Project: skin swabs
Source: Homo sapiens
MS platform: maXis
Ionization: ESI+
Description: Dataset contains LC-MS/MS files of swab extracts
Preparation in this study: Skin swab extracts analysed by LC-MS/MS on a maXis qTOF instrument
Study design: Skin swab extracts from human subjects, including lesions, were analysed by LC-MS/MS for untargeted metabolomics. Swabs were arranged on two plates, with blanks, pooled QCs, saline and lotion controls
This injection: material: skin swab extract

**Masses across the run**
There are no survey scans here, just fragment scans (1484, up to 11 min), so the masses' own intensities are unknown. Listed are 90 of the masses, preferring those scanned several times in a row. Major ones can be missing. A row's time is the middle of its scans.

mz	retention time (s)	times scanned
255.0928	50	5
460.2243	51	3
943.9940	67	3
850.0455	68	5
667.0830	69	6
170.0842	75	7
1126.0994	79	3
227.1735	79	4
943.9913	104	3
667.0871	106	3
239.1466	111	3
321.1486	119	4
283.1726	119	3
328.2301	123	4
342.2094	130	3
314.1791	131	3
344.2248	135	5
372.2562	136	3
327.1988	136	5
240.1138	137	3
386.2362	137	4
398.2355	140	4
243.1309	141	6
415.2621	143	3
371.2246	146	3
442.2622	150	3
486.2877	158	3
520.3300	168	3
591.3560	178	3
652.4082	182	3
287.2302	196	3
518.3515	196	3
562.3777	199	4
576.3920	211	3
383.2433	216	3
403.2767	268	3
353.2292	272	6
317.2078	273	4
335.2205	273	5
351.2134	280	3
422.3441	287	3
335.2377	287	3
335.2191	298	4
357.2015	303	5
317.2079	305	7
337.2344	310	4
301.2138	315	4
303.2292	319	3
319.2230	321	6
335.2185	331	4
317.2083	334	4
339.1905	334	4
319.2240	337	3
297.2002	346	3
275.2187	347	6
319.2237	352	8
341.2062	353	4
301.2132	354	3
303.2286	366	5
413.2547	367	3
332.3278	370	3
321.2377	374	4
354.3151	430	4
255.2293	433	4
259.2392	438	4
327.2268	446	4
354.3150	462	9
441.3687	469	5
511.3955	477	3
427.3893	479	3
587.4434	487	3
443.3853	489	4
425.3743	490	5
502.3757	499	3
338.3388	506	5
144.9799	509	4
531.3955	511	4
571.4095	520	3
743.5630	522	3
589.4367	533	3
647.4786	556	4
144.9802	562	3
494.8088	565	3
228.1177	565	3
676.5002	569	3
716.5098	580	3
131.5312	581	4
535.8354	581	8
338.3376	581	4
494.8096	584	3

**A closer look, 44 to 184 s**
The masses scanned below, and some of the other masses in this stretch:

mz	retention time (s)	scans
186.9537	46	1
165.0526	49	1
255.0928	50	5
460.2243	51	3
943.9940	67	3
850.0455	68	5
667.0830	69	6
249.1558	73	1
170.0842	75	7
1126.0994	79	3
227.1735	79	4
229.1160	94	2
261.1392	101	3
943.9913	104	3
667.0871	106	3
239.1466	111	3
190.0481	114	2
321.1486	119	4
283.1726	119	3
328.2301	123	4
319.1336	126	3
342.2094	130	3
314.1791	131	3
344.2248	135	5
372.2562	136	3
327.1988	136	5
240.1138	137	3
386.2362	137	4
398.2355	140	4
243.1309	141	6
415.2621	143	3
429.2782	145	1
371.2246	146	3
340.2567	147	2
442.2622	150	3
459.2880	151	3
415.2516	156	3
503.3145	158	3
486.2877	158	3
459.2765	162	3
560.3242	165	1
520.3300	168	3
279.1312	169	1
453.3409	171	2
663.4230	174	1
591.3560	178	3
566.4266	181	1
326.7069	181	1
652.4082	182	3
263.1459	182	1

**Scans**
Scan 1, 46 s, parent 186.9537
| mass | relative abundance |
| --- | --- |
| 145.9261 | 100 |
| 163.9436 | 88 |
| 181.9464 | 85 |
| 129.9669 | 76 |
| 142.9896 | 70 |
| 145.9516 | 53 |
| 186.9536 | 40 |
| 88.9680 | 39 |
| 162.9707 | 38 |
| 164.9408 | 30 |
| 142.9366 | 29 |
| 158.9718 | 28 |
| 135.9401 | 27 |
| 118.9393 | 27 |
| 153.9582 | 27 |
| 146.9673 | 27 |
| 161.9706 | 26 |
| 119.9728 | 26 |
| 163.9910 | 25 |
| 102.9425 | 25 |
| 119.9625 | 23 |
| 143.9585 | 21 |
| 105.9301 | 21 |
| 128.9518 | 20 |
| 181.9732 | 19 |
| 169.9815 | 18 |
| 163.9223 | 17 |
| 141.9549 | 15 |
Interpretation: Reads as inorganic or metal-containing ion. A better scan would help confirm this.

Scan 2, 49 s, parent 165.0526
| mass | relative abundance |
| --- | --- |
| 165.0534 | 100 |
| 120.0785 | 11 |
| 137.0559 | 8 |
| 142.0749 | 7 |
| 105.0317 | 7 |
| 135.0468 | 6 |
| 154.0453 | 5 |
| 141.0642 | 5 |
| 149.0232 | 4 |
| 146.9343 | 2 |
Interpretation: Precursor loses C2H4O2 to 105.0317. Tentative composition C9H9O3+. A better scan would help confirm this.

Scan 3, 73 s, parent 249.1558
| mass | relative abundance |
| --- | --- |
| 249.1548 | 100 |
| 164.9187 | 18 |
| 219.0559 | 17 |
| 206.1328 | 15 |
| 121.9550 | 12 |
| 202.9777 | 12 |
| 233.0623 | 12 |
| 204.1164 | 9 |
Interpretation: Tentative composition C12H22N2NaO2+. This ion alone may not settle the call.

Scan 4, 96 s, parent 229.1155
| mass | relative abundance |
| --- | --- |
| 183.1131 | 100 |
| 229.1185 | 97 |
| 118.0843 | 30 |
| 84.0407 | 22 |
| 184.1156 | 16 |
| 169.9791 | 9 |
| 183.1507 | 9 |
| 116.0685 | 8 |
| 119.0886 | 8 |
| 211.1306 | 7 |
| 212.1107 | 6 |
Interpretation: C10H17N2O4+; most likely C10H16N2O4 as [M+H]+. No structure assigned. Likely class: Carboxylic acids and derivatives. A better scan would help confirm this.
Structure candidates for C10H16N2O4 [M+H]+, most likely first: Pyroglutamylvaline, CC(C)C(NC(=O)C1CCC(=O)N1)C(=O)O: 0.22; other: 0.78

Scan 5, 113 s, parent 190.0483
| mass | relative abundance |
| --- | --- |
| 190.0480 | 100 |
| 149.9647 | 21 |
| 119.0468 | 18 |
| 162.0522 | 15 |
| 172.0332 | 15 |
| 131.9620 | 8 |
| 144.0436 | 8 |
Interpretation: Precursor loses CO to 162.0522, CH2O2 to 144.0436. The ion is C10H8NO3+. A better scan would help confirm this.

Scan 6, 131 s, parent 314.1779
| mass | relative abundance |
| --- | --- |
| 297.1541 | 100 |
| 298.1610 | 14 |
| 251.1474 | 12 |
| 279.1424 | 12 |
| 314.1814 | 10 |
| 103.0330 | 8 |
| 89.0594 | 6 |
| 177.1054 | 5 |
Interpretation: Assigned product ions: 297.1541 C12H25O8+, 279.1424 C12H23O7+, 251.1474 C11H23O6+. C12H28NO8+; most likely C12H24O8 as [M+NH4]+. No structure assigned.

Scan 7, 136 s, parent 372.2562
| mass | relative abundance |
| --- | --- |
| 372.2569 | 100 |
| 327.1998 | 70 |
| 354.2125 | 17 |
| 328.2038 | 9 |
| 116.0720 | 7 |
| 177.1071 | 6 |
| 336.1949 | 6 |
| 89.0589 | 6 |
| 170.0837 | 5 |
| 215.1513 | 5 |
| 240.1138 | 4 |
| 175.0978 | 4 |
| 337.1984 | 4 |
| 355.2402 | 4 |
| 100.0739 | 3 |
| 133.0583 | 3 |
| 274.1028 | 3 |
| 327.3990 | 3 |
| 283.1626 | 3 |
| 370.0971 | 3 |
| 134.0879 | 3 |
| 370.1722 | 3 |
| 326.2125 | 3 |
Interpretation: Precursor loses C2H7N to 327.1998. Fragments with one fitting formula: 116.0720 C5H10NO2+, 89.0589 C4H9O2+. No confident formula. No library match.

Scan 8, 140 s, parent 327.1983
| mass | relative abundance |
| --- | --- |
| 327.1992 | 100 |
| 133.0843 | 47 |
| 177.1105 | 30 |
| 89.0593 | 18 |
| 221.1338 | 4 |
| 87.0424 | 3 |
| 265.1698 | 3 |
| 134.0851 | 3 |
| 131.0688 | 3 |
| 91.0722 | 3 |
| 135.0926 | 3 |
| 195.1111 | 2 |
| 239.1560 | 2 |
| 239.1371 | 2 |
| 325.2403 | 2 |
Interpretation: C14H30O8, seen as [M+H]+; assigned to heptaethylene glycol, OCCOCCOCCOCCOCCOCCOCCO. Likely class: Organooxygen compounds.
Structure candidates for C14H30O8 [M+H]+, most likely first: heptaethylene glycol, OCCOCCOCCOCCOCCOCCOCCO: 0.90; other: 0.10

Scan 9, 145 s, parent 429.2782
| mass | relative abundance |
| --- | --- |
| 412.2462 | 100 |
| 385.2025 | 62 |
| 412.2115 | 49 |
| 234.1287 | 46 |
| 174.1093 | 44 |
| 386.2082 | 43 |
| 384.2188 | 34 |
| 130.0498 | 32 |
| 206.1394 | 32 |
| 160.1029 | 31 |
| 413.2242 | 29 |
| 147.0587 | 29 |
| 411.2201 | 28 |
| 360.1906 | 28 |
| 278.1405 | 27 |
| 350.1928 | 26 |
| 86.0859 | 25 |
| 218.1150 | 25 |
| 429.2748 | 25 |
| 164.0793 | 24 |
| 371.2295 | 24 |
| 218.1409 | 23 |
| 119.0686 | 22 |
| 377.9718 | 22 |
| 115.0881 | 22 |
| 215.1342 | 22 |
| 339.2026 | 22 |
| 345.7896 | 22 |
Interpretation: Precursor loses C2H7N to 384.2188. Fragments with one fitting formula: 119.0686 C5H11O3+, 115.0881 C5H11N2O+. No confident formula. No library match.

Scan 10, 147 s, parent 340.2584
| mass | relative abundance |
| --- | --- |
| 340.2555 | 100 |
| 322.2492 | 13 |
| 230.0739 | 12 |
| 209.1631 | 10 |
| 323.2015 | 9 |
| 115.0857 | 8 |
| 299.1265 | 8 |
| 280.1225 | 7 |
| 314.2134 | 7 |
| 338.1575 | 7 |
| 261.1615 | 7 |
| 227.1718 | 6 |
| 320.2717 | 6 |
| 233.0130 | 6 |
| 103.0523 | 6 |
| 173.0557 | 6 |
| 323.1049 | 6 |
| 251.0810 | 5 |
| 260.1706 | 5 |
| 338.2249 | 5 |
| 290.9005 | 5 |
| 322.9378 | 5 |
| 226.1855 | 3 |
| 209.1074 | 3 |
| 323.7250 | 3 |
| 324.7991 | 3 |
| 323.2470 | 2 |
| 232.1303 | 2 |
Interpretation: Precursor loses H2O to 322.2492. Tentative composition C18H34N3O3+. A better scan would help confirm this.

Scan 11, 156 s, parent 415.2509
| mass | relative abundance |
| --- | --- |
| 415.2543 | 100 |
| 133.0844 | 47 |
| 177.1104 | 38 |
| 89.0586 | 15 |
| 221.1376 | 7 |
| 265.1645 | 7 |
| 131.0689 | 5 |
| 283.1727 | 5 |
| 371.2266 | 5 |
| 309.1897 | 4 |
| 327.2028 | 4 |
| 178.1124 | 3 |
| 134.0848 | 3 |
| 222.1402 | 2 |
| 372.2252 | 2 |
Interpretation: Assigned ions: 221.1376 C10H21O5+, 177.1104 C8H17O4+, 133.0844 C6H13O3+, 89.0586 C4H9O2+. [M+H]+ of Nonaethylene glycol (C18H38O10); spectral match. OCCOCCOCCOCCOCCOCCOCCOCCOCCO

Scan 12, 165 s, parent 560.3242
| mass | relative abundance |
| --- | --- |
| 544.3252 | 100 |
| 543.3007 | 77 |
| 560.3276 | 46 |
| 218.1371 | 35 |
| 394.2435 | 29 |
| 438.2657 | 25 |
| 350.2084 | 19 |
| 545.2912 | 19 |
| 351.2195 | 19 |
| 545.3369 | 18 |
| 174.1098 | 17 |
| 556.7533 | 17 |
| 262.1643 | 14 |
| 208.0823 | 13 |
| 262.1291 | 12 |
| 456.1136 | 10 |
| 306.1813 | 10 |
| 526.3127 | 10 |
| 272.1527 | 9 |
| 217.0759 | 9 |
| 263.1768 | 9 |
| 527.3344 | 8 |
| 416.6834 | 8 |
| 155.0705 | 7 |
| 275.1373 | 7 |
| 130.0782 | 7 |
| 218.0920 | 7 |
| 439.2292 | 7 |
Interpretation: Precursor loses NH3 to 543.3007. Candidate ion formulas, none certain: C31H46NO8+, score 0.39; C28H50NO8S+, score 0.24. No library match.

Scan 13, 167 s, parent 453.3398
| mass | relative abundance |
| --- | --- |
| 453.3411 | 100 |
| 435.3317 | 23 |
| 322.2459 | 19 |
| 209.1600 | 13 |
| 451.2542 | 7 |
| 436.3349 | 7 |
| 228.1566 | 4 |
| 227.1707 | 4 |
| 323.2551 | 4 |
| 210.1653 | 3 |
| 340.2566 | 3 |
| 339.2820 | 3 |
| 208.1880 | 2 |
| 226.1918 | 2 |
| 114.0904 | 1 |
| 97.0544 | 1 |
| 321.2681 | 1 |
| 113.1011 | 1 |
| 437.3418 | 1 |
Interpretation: The ion is C24H45N4O4+.

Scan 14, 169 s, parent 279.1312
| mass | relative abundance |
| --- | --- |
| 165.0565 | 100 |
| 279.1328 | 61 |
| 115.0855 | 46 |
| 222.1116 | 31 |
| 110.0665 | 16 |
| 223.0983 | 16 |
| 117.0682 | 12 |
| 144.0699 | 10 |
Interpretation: Fragments with one fitting formula: 115.0855 C5H11N2O+. Candidate ion formulas, none certain: C14H19N2O4+, score 0.13. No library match.

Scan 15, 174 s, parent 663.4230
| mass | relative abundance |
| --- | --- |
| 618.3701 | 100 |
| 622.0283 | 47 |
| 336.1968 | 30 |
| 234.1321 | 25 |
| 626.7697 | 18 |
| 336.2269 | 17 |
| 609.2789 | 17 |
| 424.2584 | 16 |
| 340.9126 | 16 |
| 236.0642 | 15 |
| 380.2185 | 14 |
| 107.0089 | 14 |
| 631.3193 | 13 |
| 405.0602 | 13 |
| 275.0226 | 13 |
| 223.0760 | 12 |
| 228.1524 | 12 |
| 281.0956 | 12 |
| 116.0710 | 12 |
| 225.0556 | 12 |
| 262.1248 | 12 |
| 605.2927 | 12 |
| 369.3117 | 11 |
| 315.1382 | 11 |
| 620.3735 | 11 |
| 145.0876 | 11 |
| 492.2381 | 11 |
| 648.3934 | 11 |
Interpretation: Precursor loses C2H7N to 618.3701. Fragments with one fitting formula: 116.0710 C5H10NO2+. No confident formula. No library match.

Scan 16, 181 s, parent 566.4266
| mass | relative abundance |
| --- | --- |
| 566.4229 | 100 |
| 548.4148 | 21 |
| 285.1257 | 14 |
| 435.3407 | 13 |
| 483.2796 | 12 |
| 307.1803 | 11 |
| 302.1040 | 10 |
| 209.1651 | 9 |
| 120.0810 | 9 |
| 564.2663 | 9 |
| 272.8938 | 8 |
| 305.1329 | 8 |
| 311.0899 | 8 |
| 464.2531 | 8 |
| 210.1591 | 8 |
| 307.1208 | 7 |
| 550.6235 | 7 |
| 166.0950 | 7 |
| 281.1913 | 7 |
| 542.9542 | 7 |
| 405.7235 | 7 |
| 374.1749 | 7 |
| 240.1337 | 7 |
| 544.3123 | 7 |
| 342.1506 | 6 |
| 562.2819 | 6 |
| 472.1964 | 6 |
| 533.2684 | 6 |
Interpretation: Precursor loses H2O to 548.4148. No confident formula. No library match.

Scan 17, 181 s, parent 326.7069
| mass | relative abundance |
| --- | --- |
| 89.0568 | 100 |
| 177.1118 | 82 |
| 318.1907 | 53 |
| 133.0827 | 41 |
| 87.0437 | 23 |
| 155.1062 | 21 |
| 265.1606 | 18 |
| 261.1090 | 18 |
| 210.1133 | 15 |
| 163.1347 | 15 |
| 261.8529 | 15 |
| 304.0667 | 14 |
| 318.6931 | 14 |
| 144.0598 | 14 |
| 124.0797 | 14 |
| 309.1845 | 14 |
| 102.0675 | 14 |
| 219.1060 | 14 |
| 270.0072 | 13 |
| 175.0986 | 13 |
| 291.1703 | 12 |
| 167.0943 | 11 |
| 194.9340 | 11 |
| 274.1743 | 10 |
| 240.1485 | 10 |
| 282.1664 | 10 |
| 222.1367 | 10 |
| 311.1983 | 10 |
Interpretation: Fragments with one fitting formula: 87.0437 C4H7O2+. No confident formula. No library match.

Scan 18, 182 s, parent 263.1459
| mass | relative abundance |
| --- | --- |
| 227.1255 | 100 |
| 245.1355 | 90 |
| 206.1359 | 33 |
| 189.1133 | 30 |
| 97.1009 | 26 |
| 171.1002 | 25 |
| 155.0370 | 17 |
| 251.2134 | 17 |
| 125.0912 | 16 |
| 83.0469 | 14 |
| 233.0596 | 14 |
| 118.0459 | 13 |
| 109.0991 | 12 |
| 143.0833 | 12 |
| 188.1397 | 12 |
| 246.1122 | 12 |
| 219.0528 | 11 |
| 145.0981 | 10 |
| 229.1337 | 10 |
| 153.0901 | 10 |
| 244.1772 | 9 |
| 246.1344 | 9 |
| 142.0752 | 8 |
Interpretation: Precursor loses H2O to 245.1355, 2 H2O to 227.1255. Assigned product ions: 245.1355 C12H21O5+, 227.1255 C12H19O4+. Tentative composition C12H23O6+.

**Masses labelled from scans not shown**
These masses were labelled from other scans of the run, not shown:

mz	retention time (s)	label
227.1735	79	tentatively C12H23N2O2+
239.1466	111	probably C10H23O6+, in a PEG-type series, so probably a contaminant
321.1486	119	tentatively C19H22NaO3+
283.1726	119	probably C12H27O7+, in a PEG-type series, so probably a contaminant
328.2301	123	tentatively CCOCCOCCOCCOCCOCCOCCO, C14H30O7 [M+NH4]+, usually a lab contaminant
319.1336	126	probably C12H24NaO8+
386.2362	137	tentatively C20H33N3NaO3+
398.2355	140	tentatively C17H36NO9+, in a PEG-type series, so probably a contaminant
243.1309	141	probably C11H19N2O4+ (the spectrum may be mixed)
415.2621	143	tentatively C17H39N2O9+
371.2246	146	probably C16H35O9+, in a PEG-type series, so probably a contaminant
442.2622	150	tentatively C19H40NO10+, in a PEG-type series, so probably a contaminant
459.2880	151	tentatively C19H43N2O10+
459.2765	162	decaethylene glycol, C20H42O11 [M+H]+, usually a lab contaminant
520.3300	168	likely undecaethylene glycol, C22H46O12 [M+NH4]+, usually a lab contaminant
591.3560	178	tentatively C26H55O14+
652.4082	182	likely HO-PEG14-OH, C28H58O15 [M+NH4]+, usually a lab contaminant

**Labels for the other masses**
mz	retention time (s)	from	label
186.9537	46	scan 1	probably an inorganic or metal-containing ion
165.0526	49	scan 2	tentatively C9H9O3+
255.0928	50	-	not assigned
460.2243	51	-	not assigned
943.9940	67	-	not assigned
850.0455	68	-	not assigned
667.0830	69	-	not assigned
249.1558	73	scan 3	tentatively C12H22N2NaO2+
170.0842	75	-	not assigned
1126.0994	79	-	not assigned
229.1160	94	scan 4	probably C10H16N2O4 [M+H]+
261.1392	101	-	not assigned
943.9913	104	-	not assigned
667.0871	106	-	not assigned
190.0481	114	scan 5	probably C10H8NO3+
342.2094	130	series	probably a PEG-type polymer or detergent, in a series 44.026 Da apart in neutral mass
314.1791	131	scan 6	probably C12H24O8 [M+NH4]+
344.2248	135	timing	probably [M+NH4]+ of the molecule that gives 327.1988 (heptaethylene glycol), usually a lab contaminant
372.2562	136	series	probably a PEG-type polymer or detergent, in a series 44.026 Da apart in neutral mass
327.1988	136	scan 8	heptaethylene glycol, C14H30O8 [M+H]+, usually a lab contaminant
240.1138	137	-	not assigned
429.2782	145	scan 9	not assigned
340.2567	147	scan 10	tentatively C18H34N3O3+
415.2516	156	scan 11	putatively Nonaethylene glycol, C18H38O10 [M+H]+, usually a lab contaminant
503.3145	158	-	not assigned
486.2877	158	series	probably a PEG-type polymer or detergent, in a series 44.026 Da apart in neutral mass
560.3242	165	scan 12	not assigned
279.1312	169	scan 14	not assigned
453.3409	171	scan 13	C24H45N4O4+
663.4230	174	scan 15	not assigned
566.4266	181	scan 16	not assigned
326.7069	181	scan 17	not assigned
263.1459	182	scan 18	tentatively C12H23O6+

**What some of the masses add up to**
- At 136 s, 2 masses probably come from one molecule, heptaethylene glycol (C14H30O8), usually a lab contaminant: 327.1988 [M+H]+ and 344.2248 [M+NH4]+.